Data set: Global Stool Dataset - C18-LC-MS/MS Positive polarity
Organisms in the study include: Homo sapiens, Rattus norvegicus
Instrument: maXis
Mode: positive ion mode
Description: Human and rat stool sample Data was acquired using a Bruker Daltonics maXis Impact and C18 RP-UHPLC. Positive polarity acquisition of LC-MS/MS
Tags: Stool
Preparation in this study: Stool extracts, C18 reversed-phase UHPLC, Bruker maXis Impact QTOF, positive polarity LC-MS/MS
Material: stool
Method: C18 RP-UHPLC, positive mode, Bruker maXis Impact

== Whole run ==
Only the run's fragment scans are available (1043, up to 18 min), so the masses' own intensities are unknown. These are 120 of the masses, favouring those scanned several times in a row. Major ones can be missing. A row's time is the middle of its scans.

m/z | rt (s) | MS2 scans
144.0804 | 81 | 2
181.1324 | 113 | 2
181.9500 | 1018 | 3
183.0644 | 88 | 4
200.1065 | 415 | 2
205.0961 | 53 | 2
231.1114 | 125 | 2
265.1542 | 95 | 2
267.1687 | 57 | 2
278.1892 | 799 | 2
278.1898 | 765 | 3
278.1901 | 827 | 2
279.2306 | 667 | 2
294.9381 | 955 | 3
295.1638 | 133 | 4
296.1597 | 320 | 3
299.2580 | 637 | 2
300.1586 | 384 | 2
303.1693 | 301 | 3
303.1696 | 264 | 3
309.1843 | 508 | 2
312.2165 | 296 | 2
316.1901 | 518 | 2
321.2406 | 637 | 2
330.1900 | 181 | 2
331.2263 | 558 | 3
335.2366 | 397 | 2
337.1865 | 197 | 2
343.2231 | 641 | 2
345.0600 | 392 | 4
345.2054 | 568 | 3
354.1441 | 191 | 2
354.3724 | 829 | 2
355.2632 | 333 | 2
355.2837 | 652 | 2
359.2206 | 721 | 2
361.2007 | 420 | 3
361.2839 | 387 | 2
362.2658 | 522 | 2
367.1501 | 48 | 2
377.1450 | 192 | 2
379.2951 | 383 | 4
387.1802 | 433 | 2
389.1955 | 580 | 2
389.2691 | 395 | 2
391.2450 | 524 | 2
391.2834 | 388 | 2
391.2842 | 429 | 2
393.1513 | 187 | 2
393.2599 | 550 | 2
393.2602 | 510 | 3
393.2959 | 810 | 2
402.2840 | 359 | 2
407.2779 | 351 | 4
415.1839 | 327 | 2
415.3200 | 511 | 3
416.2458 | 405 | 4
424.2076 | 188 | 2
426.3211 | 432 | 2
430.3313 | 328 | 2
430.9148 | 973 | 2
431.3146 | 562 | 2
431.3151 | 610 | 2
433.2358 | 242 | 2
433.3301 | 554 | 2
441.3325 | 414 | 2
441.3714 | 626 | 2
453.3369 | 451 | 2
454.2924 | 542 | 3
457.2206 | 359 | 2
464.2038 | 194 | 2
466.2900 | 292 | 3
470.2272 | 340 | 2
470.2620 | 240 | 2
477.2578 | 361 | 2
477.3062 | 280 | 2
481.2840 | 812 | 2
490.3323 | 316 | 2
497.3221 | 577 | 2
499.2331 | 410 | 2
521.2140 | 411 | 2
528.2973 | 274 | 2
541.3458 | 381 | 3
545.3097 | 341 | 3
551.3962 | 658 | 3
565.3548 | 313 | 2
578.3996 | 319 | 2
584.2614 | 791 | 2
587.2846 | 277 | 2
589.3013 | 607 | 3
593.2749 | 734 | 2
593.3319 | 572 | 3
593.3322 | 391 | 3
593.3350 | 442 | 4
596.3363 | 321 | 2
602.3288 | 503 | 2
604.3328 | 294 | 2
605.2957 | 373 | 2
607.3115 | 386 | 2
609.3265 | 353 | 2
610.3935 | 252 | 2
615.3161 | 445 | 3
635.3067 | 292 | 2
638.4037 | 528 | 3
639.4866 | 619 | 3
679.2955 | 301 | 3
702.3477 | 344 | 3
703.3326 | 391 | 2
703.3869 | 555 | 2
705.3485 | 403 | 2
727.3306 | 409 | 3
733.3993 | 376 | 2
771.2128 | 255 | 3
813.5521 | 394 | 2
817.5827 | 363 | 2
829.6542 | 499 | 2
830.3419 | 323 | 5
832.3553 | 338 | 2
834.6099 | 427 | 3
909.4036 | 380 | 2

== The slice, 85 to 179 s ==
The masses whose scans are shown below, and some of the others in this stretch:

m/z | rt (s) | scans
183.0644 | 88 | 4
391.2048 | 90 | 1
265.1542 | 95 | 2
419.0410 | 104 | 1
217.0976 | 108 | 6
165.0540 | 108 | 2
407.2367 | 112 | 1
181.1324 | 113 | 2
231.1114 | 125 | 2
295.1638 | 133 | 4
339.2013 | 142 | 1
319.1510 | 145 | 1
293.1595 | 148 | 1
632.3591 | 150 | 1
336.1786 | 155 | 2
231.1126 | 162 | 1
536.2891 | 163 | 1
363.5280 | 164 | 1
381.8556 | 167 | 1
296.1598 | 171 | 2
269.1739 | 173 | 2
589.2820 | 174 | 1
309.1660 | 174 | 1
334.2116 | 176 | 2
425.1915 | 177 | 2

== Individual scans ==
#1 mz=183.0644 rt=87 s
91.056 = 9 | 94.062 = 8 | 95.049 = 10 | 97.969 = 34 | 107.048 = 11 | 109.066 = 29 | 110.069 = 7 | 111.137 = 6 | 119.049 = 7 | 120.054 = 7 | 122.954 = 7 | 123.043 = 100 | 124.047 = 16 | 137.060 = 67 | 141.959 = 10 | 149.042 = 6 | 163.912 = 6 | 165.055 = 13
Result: C9H11O4+; most likely C9H10O4 as [M+H]+. No structure assigned. This scan alone may not settle the call. (p = 0.84).
Assigned peaks:
  165.055: C9H9O3+ loss of H2O
  137.060: C8H9O2+ loss of CH2O2
  123.043: C7H7O2+ loss of C2H4O2
  119.049: C8H7O+ loss of CH2O2 + H2O
  107.048: C7H7O+ loss of C2H4O3
  95.049: C6H7O+ loss of C3H4O3

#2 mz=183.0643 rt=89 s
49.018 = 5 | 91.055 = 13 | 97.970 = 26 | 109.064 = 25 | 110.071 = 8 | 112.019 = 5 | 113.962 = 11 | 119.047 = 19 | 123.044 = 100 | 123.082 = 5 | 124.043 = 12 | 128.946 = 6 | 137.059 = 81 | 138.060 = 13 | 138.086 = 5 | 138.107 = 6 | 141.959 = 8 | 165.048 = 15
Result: C9H11O4+; most likely C9H10O4 as [M+H]+. No structure assigned. This scan alone may not settle the call. (p = 0.83).
Assigned peaks:
  137.059: C8H9O2+ loss of CH2O2
  123.044: C7H7O2+ loss of C2H4O2
  109.064: C7H9O+ loss of C2H2O3

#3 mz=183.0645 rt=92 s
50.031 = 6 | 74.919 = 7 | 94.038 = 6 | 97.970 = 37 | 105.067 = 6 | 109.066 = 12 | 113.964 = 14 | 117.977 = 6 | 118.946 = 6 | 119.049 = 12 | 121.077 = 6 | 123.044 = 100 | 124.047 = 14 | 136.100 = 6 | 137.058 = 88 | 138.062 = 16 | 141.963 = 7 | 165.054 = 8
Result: C9H11O4+; most likely C9H10O4 as [M+H]+. No structure assigned. This scan alone may not settle the call. (p = 0.84).
Assigned peaks:
  165.054: C9H9O3+ loss of H2O
  137.058: C8H9O2+ loss of CH2O2
  123.044: C7H7O2+ loss of C2H4O2
  119.049: C8H7O+ loss of CH2O2 + H2O

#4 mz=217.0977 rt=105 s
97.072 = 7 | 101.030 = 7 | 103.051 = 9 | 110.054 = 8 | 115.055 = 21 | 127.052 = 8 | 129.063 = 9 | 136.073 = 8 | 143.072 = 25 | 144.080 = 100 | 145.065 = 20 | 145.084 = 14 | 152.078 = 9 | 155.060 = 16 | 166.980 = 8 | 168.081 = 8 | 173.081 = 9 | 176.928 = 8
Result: C12H13N2O2+; most likely C12H12N2O2 as [M+H]+. No structure assigned. (p = 0.84).
Assigned peaks:
  155.060: C10H7N2+ loss of C2H6O2
  145.065: C10H9O+ loss of C2H4N2O
  144.080: C10H10N+ loss of C2H3NO2
  143.072: C10H9N+•
  103.051: C3H7N2O2+ loss of C9H6

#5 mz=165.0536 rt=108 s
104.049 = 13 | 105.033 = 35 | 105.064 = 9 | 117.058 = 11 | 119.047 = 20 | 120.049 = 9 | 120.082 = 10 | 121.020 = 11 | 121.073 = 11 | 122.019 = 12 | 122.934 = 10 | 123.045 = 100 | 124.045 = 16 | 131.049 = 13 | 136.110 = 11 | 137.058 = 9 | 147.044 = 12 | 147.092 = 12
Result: Best ion formula, uncertain: C9H9O3+. (p = 0.77).
Assigned peaks:
  147.044: C9H7O2+ loss of H2O
  137.058: C8H9O2+ loss of CO
  123.045: C7H7O2+ loss of C2H2O
  105.033: C7H5O+ loss of C2H4O2

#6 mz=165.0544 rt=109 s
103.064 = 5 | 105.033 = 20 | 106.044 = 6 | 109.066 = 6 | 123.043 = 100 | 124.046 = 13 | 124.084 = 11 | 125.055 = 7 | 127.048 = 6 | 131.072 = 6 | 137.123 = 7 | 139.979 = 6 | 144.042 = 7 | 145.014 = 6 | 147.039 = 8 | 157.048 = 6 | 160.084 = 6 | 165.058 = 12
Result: Ion formula C9H9O3+; adduct and structure open. (p = 1.00).
Assigned peaks:
  123.043: C7H7O2+ loss of C2H2O
  105.033: C7H5O+ loss of C2H4O2

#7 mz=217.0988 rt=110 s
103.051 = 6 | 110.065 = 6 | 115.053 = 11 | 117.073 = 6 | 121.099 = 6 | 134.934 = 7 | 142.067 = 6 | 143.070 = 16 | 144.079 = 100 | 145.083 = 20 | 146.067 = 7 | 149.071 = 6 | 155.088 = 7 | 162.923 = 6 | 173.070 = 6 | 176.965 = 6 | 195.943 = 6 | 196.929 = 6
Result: Unknown.

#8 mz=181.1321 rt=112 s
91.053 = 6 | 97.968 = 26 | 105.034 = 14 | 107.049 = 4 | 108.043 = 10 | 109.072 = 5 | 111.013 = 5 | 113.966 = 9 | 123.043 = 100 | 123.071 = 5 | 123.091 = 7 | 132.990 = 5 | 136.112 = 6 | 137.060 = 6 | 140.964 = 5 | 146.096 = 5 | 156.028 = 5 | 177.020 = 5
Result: Best ion formula, uncertain: C10H17N2O+. The call may need more than this one scan. Much of the strong signal is not assigned to this ion.

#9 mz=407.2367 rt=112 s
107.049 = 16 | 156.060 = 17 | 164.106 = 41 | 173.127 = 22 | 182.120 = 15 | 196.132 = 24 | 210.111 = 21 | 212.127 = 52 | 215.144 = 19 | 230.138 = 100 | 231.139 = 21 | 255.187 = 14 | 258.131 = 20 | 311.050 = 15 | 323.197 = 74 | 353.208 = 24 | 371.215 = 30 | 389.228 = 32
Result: Best ion formula, uncertain: C18H35N2O8+. (p = 0.71).
Assigned peaks:
  389.228: C18H33N2O7+ loss of H2O
  371.215: C18H31N2O6+ loss of 2 H2O
  353.208: C18H29N2O5+ loss of 3 H2O
  323.197: C17H27N2O4+
  258.131: C12H20NO5+ loss of C6H15NO3
  230.138: C11H20NO4+ loss of C7H15NO4
  212.127: C11H18NO3+ loss of C7H17NO5
  210.111: C11H16NO3+
  196.132: C11H18NO2+
  173.127: C8H17N2O2+
  164.106: C10H14NO+
  107.049: C7H7O+

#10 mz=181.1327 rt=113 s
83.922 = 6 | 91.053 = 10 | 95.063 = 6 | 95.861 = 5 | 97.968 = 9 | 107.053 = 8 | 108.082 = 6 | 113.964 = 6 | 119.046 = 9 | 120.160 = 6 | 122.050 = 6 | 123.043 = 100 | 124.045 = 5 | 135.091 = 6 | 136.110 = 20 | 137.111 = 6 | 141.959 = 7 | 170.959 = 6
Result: Best ion formula, uncertain: C10H17N2O+. The call may need more than this one scan. Much of the strong signal is not assigned to this ion.

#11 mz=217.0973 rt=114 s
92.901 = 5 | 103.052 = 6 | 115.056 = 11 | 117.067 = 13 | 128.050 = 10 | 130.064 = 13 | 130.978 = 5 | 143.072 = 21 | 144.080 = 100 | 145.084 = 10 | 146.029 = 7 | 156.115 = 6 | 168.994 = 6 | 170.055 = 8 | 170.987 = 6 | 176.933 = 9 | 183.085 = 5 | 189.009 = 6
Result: C12H13N2O2+; most likely C12H12N2O2 as [M+H]+. No structure assigned. (p = 0.95). Likely class: Indoles and derivatives.
Assigned peaks:
  144.080: C10H10N+ loss of C2H3NO2
  143.072: C10H9N+•
  130.064: C9H8N+ loss of C3H5NO2

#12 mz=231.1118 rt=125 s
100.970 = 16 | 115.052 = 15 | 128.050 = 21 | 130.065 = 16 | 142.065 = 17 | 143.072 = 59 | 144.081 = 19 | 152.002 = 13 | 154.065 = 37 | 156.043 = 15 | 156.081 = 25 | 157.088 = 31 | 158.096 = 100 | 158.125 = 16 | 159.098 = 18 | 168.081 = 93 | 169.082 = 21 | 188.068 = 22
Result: C13H15N2O2+; most likely C13H14N2O2 as [M+H]+. No structure assigned. (p = 0.75).
Assigned peaks:
  168.081: C12H10N+ loss of CH5NO2
  158.096: C11H12N+ loss of C2H3NO2
  157.088: C11H11N+•
  156.081: C11H10N+ loss of C2H5NO2
  156.043: C10H6NO+ loss of C3H9NO
  154.065: C11H8N+ loss of C2H7NO2
  144.081: C10H10N+ loss of C3H5NO2
  143.072: C10H9N+•
  142.065: C10H8N+ loss of C3H7NO2
  130.065: C9H8N+ loss of C4H7NO2
  128.050: C9H6N+ loss of C4H9NO2
Chance of each structure for C13H14N2O2 [M+H]+:
  Tetrahydroharman-3-carboxylic acid, CC1NC(C(=O)O)Cc2c1[nH]c1ccccc21 0.14
  other 0.86

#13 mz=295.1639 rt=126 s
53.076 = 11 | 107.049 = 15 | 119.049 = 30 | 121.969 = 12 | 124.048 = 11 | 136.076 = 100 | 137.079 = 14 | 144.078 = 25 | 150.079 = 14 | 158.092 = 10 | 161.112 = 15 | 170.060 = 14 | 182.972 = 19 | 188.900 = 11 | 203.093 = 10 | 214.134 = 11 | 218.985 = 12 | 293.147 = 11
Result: [M+H]+ of C15H22N2O4; probably H-Tyr-Leu-OH, CC(C)CC(NC(=O)C(N)Cc1ccc(O)cc1)C(=O)O or a near isomer. (p = 0.80). Likely class: Carboxylic acids and derivatives. This scan alone may not settle the call.
Assigned peaks:
  203.093: C12H13NO2+•
  150.079: C8H10N2O+•
  136.076: C8H10NO+ loss of C7H13NO3
  119.049: C8H7O+ loss of C7H16N2O3
  107.049: C7H7O+ loss of C8H16N2O3
Chance of each structure for C15H22N2O4 [M+H]+:
  H-Tyr-Leu-OH, CC(C)CC(NC(=O)C(N)Cc1ccc(O)cc1)C(=O)O 0.33
  H-Tyr-Ile-OH, CCC(C)C(NC(=O)C(N)Cc1ccc(O)cc1)C(=O)O 0.08
  other 0.59

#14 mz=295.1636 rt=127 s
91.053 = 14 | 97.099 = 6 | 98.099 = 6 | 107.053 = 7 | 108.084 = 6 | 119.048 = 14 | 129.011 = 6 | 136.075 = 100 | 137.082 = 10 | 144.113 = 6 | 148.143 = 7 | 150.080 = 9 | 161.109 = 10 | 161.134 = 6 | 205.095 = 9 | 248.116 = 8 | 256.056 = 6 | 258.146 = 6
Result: C15H23N2O4+; most likely C15H22N2O4 as [M+H]+. No structure assigned. (p = 0.77). Likely class: Carboxylic acids and derivatives.
Assigned peaks:
  136.075: C8H10NO+ loss of C7H13NO3
  119.048: C8H7O+ loss of C7H16N2O3

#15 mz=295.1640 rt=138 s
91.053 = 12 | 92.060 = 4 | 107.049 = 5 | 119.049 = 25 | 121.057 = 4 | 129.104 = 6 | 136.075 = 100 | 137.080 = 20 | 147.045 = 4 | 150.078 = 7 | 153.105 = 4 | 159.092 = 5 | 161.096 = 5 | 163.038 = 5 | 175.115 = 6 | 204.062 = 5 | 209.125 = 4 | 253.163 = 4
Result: [M+H]+ of C15H22N2O4; probably H-Tyr-Leu-OH, CC(C)CC(NC(=O)C(N)Cc1ccc(O)cc1)C(=O)O or a near isomer. (p = 0.73). Likely class: Carboxylic acids and derivatives.
Assigned peaks:
  163.038: C9H7O3+ loss of C6H16N2O
  161.096: C11H13O+ loss of C4H10N2O3
  159.092: C10H11N2+ loss of C5H12O4
  136.075: C8H10NO+ loss of C7H13NO3
  119.049: C8H7O+ loss of C7H16N2O3
  107.049: C7H7O+ loss of C8H16N2O3
  91.053: C7H7+
Chance of each structure for C15H22N2O4 [M+H]+:
  H-Tyr-Leu-OH, CC(C)CC(NC(=O)C(N)Cc1ccc(O)cc1)C(=O)O 0.06
  H-Tyr-Ile-OH, CCC(C)C(NC(=O)C(N)Cc1ccc(O)cc1)C(=O)O 0.05
  H-Leu-Tyr-OH, CC(C)CC(N)C(=O)NC(Cc1ccc(O)cc1)C(=O)O 0.03
  other 0.86

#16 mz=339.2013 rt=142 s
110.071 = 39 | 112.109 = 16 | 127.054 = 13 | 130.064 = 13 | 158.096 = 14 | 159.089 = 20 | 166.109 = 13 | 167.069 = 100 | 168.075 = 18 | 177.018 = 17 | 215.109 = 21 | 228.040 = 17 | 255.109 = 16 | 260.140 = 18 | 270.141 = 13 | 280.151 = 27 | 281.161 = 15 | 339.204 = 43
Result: Candidate ion formulas, none certain: C16H27N4O4+, score 0.63. Top candidate: [M+H]+ of C16H26N4O4. If C16H27N4O4+: assigned product ions: 255.109 C10H15N4O4+, 177.018 C9H5O4+, 167.069 C9H11O3+, 158.096 C11H12N+, 130.064 C9H8N+, 127.054 C10H7+, 110.071 C5H8N3+.

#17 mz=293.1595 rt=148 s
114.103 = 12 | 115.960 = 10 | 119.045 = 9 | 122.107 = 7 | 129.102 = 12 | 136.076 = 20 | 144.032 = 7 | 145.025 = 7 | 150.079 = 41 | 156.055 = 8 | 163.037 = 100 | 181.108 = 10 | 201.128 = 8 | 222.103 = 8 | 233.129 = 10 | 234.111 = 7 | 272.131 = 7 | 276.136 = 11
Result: C14H21N4O3+; most likely C14H20N4O3 as [M+H]+. No structure assigned. (p = 0.80). Likely class: Cinnamic acids and derivatives.
Assigned peaks:
  234.111: C13H16NO3+ loss of CH5N3
  233.129: C13H17N2O2+ loss of CH4N2O
  222.103: C14H12N3+
  181.108: C8H13N4O+ loss of C6H8O2
  163.037: C9H7O3+ loss of C5H14N4
  156.055: C9H6N3+
  150.079: C8H10N2O+•
  136.076: C8H10NO+ loss of C6H11N3O2
  129.102: C6H13N2O+ loss of C8H8N2O2
  119.045: C3H7N2O3+ loss of C11H14N2
  114.103: C5H12N3+ loss of C9H9NO3
Chance of each structure for C14H20N4O3 [M+H]+:
  Caffeoylagmatine, NC(N)=NCCCCNC(=O)C=Cc1ccc(O)c(O)c1 0.43
  other 0.57

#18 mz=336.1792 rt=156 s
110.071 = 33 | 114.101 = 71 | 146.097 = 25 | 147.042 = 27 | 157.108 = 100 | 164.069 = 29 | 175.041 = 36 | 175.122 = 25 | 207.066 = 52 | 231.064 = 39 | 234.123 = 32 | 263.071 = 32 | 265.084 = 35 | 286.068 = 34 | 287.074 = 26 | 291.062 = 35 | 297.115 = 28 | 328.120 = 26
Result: Best ion formula, uncertain: C18H26NO5+. Much of the strong signal is not assigned to this ion.

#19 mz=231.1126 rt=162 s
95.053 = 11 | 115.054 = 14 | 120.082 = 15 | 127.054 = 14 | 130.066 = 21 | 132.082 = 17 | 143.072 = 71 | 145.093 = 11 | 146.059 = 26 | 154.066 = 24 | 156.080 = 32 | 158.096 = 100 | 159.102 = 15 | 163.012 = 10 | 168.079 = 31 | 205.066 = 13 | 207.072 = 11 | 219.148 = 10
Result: C13H15N2O2+; most likely C13H14N2O2 as [M+H]+. No structure assigned. (p = 0.78).
Assigned peaks:
  158.096: C11H12N+ loss of C2H3NO2
  156.080: C11H10N+ loss of C2H5NO2
  146.059: C9H8NO+ loss of C4H7NO
  143.072: C10H9N+•
  127.054: C10H7+ loss of C3H8N2O2
  115.054: C9H7+ loss of C4H8N2O2
Chance of each structure for C13H14N2O2 [M+H]+:
  Tetrahydroharman-3-carboxylic acid, CC1NC(C(=O)O)Cc2c1[nH]c1ccccc21 0.45
  CC1NCC(C(=O)O)c2c1[nH]c1ccccc21 0.03
  other 0.52

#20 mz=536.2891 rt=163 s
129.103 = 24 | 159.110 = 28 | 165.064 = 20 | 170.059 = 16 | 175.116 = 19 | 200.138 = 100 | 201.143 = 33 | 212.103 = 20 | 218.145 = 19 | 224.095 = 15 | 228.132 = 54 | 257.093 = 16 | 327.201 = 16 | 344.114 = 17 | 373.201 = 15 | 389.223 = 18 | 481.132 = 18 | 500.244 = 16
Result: No confident match or formula.

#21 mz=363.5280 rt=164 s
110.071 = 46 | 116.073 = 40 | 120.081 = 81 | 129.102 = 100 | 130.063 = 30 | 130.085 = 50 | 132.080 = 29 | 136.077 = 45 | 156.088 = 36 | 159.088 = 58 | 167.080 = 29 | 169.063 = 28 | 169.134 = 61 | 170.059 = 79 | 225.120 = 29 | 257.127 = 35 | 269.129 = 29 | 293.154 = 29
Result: By mass alone: 120.081 C8H10N+. Commonly read as 120.081 (phenylalanine immonium), though other structures fit.

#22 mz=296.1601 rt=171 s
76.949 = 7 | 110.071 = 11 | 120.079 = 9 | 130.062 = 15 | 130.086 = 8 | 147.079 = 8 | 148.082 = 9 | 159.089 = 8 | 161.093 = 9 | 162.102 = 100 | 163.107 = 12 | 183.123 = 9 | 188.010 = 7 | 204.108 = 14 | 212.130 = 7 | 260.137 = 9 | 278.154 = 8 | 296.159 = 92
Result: C14H22N3O4+; most likely C14H21N3O4 as [M+H]+. No structure assigned. This scan alone may not settle the call. (p = 0.74).
Assigned peaks:
  296.159: C14H22N3O4+ (precursor)
  260.137: C14H18N3O2+ loss of 2 H2O
  162.102: C9H12N3+ loss of C5H10O4
  130.086: C6H12NO2+ loss of C8H10N2O2
  110.071: C5H8N3+ loss of C9H14O4
Chance of each structure for C14H21N3O4 [M+H]+:
  Cc1cc2nc(N)n(CC(O)C(O)C(O)CO)c2cc1C (in silico) 0.17
  other 0.83

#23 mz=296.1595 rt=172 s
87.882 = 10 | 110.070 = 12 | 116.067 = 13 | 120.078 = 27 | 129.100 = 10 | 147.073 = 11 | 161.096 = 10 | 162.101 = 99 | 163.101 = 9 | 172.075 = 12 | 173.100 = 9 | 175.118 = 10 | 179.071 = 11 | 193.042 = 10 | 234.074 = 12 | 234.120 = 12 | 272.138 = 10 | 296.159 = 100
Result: C14H22N3O4+; most likely C14H21N3O4 as [M+H]+. No structure assigned. This scan alone may not settle the call. (p = 0.73).
Assigned peaks:
  296.159: C14H22N3O4+ (precursor)
  179.071: C13H9N+•
  172.075: C11H10NO+
  162.101: C9H12N3+ loss of C5H10O4
  161.096: C11H13O+ loss of C3H9N3O3
  110.070: C5H8N3+ loss of C9H14O4
Chance of each structure for C14H21N3O4 [M+H]+:
  Cc1cc2nc(N)n(CC(O)C(O)C(O)CO)c2cc1C (in silico) 0.16
  other 0.84

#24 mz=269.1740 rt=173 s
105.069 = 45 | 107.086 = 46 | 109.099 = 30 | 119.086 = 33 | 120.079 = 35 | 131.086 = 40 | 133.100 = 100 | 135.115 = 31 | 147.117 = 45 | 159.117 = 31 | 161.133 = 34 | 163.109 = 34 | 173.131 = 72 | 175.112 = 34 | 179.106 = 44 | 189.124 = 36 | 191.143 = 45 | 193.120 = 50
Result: Candidate ion formulas, none certain: C15H25O4+, score 0.89. If C15H25O4+: fragment formulas: 193.120 C12H17O2+, 191.143 C13H19O+, 179.106 C11H15O2+, 173.131 C13H17+, 161.133 C12H17+, 147.117 C11H15+, 135.115 C10H15+, 133.100 C10H13+, 131.086 C10H11+, 107.086 C8H11+, 105.069 C8H9+. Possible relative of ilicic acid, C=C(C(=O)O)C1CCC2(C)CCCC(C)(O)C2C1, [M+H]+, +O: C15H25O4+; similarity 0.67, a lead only.

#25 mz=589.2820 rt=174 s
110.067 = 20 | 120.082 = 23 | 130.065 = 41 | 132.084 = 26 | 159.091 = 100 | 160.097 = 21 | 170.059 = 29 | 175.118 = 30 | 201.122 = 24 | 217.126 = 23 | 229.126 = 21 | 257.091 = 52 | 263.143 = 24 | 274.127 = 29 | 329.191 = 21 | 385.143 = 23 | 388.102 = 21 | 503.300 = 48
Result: By mass alone: 159.091 C10H11N2+, 130.065 C9H8N+. Commonly read as 159.091 (tryptophan immonium), 130.065 (indole methylene), though other structures fit.

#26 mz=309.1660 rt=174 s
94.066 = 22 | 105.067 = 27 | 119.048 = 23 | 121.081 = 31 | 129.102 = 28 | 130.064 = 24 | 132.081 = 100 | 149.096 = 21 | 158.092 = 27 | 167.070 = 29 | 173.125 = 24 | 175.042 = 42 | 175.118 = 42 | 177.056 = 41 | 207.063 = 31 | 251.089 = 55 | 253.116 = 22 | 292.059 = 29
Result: Neutral losses: C6H12O6 to 129.102. By mass alone: 130.064 C9H8N+, 94.066 C6H8N+. Commonly read as 130.064 (indole methylene), though other structures fit.

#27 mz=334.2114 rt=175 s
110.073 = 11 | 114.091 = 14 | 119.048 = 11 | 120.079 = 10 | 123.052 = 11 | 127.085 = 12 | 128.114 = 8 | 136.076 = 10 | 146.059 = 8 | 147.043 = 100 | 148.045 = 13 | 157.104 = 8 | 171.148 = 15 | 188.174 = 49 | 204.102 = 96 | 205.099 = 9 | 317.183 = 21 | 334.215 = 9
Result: C18H28N3O3+; most likely C18H27N3O3 as [M+H]+. No structure assigned. (p = 0.95).
Assigned peaks:
  317.183: C18H25N2O3+ loss of NH3
  205.099: C16H13+
  204.102: C12H14NO2+ loss of C6H14N2O
  188.174: C9H22N3O+ loss of C9H6O2
  171.148: C9H19N2O+ loss of C9H9NO2
  147.043: C9H7O2+ loss of C9H21N3O
  146.059: C9H8NO+ loss of C9H20N2O2
  136.076: C8H10NO+ loss of C10H18N2O2
  127.085: C6H11N2O+
  120.079: C8H10N+
  119.048: C8H7O+
  114.091: C6H12NO+
Chance of each structure for C18H27N3O3 [M+H]+:
  CC(=O)NCCCNCCCCNC(=O)C=Cc1ccc(O)cc1 (in silico) 0.10
  CC(=O)NCCCCNCCCNC(=O)C=Cc1ccc(O)cc1 (in silico) 0.09
  other 0.81

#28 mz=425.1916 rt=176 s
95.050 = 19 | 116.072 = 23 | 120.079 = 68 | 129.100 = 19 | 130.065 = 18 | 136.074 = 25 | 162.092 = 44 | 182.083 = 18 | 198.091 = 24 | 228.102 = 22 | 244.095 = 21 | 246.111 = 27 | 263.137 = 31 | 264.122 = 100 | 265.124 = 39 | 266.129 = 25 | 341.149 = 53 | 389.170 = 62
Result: C20H29N2O8+; most likely C20H28N2O8 as [M+H]+. No structure assigned. (p = 0.91). Likely class: Carboxylic acids and derivatives. This scan alone may not settle the call.
Assigned peaks:
  389.170: C20H25N2O6+ loss of 2 H2O
  341.149: C19H21N2O4+
  264.122: C14H18NO4+ loss of C6H11NO4
  263.137: C14H19N2O3+ loss of C6H10O5
  246.111: C14H16NO3+ loss of C6H13NO5
  244.095: C14H14NO3+ loss of C6H15NO5
  228.102: C14H14NO2+ loss of C6H15NO6
  198.091: C13H12NO+
  182.083: C12H10N2+•
  162.092: C10H12NO+
  136.074: C8H10NO+
  130.065: C9H8N+
  120.079: C8H10N+
  95.050: C6H7O+
Chance of each structure for C20H28N2O8 [M+H]+:
  O=C(CNC(Cc1ccccc1)C(=O)N1CCCC1C(=O)O)C(O)C(O)C(O)CO (in silico) 0.17
  O=C(O)C1CCCN1C(=O)C(Cc1ccccc1)NCC1(O)OC(CO)C(O)C1O (in silico) 0.04
  other 0.79

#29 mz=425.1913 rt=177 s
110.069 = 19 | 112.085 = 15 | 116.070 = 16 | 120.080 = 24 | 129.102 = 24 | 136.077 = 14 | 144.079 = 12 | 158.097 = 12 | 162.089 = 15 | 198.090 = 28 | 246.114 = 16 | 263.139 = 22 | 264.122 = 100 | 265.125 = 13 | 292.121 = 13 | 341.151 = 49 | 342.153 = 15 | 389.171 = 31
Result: C20H29N2O8+; most likely C20H28N2O8 as [M+H]+. No structure assigned. (p = 0.92). Likely class: Carboxylic acids and derivatives. This scan alone may not settle the call.
Assigned peaks:
  389.171: C20H25N2O6+ loss of 2 H2O
  341.151: C19H21N2O4+
  292.121: C18H16N2O2+•
  264.122: C14H18NO4+ loss of C6H11NO4
  263.139: C14H19N2O3+ loss of C6H10O5
  246.114: C17H14N2+•
  198.090: C13H12NO+
  144.079: C10H10N+
  129.102: C6H13N2O+
  120.080: C8H10N+
  116.070: C5H10NO2+
Chance of each structure for C20H28N2O8 [M+H]+:
  O=C(CNC(Cc1ccccc1)C(=O)N1CCCC1C(=O)O)C(O)C(O)C(O)CO (in silico) 0.17
  O=C(O)C1CCCN1C(=O)C(Cc1ccccc1)NCC1(O)OC(CO)C(O)C1O (in silico) 0.04
  other 0.79

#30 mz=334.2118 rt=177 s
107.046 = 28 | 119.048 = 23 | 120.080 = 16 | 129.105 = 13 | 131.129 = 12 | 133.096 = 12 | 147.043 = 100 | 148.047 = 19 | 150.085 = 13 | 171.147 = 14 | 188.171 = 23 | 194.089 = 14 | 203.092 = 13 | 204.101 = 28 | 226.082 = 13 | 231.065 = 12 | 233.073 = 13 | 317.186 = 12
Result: Best ion formula, uncertain: C18H28N3O3+. (p = 0.68).
Assigned peaks:
  317.186: C18H25N2O3+ loss of NH3
  204.101: C12H14NO2+ loss of C6H14N2O
  203.092: C12H13NO2+•
  171.147: C9H19N2O+ loss of C9H9NO2
  150.085: C4H12N3O3+ loss of C14H16
  147.043: C9H7O2+ loss of C9H21N3O
  133.096: C5H13N2O2+
  120.080: C8H10N+
  107.046: C5H5N3+•

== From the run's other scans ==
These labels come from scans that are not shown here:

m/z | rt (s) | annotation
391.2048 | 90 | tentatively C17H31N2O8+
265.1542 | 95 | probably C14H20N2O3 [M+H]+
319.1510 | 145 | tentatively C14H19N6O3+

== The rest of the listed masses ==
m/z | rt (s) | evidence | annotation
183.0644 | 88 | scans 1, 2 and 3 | probably C9H10O4 [M+H]+
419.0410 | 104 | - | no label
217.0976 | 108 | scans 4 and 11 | probably C12H12N2O2 [M+H]+
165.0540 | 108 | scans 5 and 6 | tentatively C9H9O3+
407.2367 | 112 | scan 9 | tentatively C18H35N2O8+
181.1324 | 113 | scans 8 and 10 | tentatively C10H17N2O+ (the spectrum may be mixed)
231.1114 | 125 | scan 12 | probably C13H14N2O2 [M+H]+
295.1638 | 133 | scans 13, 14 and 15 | likely H-Tyr-Leu-OH or an isomer, C15H22N2O4 [M+H]+
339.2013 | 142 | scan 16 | no label
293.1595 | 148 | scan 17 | probably C14H20N4O3 [M+H]+
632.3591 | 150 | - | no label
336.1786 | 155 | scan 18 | tentatively C18H26NO5+ (the spectrum may be mixed)
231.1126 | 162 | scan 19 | probably C13H14N2O2 [M+H]+
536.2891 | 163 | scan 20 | no label
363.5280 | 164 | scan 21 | no label
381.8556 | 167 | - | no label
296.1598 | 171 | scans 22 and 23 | probably C14H21N3O4 [M+H]+
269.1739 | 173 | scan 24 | no label
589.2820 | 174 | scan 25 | no label
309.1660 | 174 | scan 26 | no label
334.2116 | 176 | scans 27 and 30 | probably C18H27N3O3 [M+H]+
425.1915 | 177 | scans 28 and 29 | probably C20H28N2O8 [M+H]+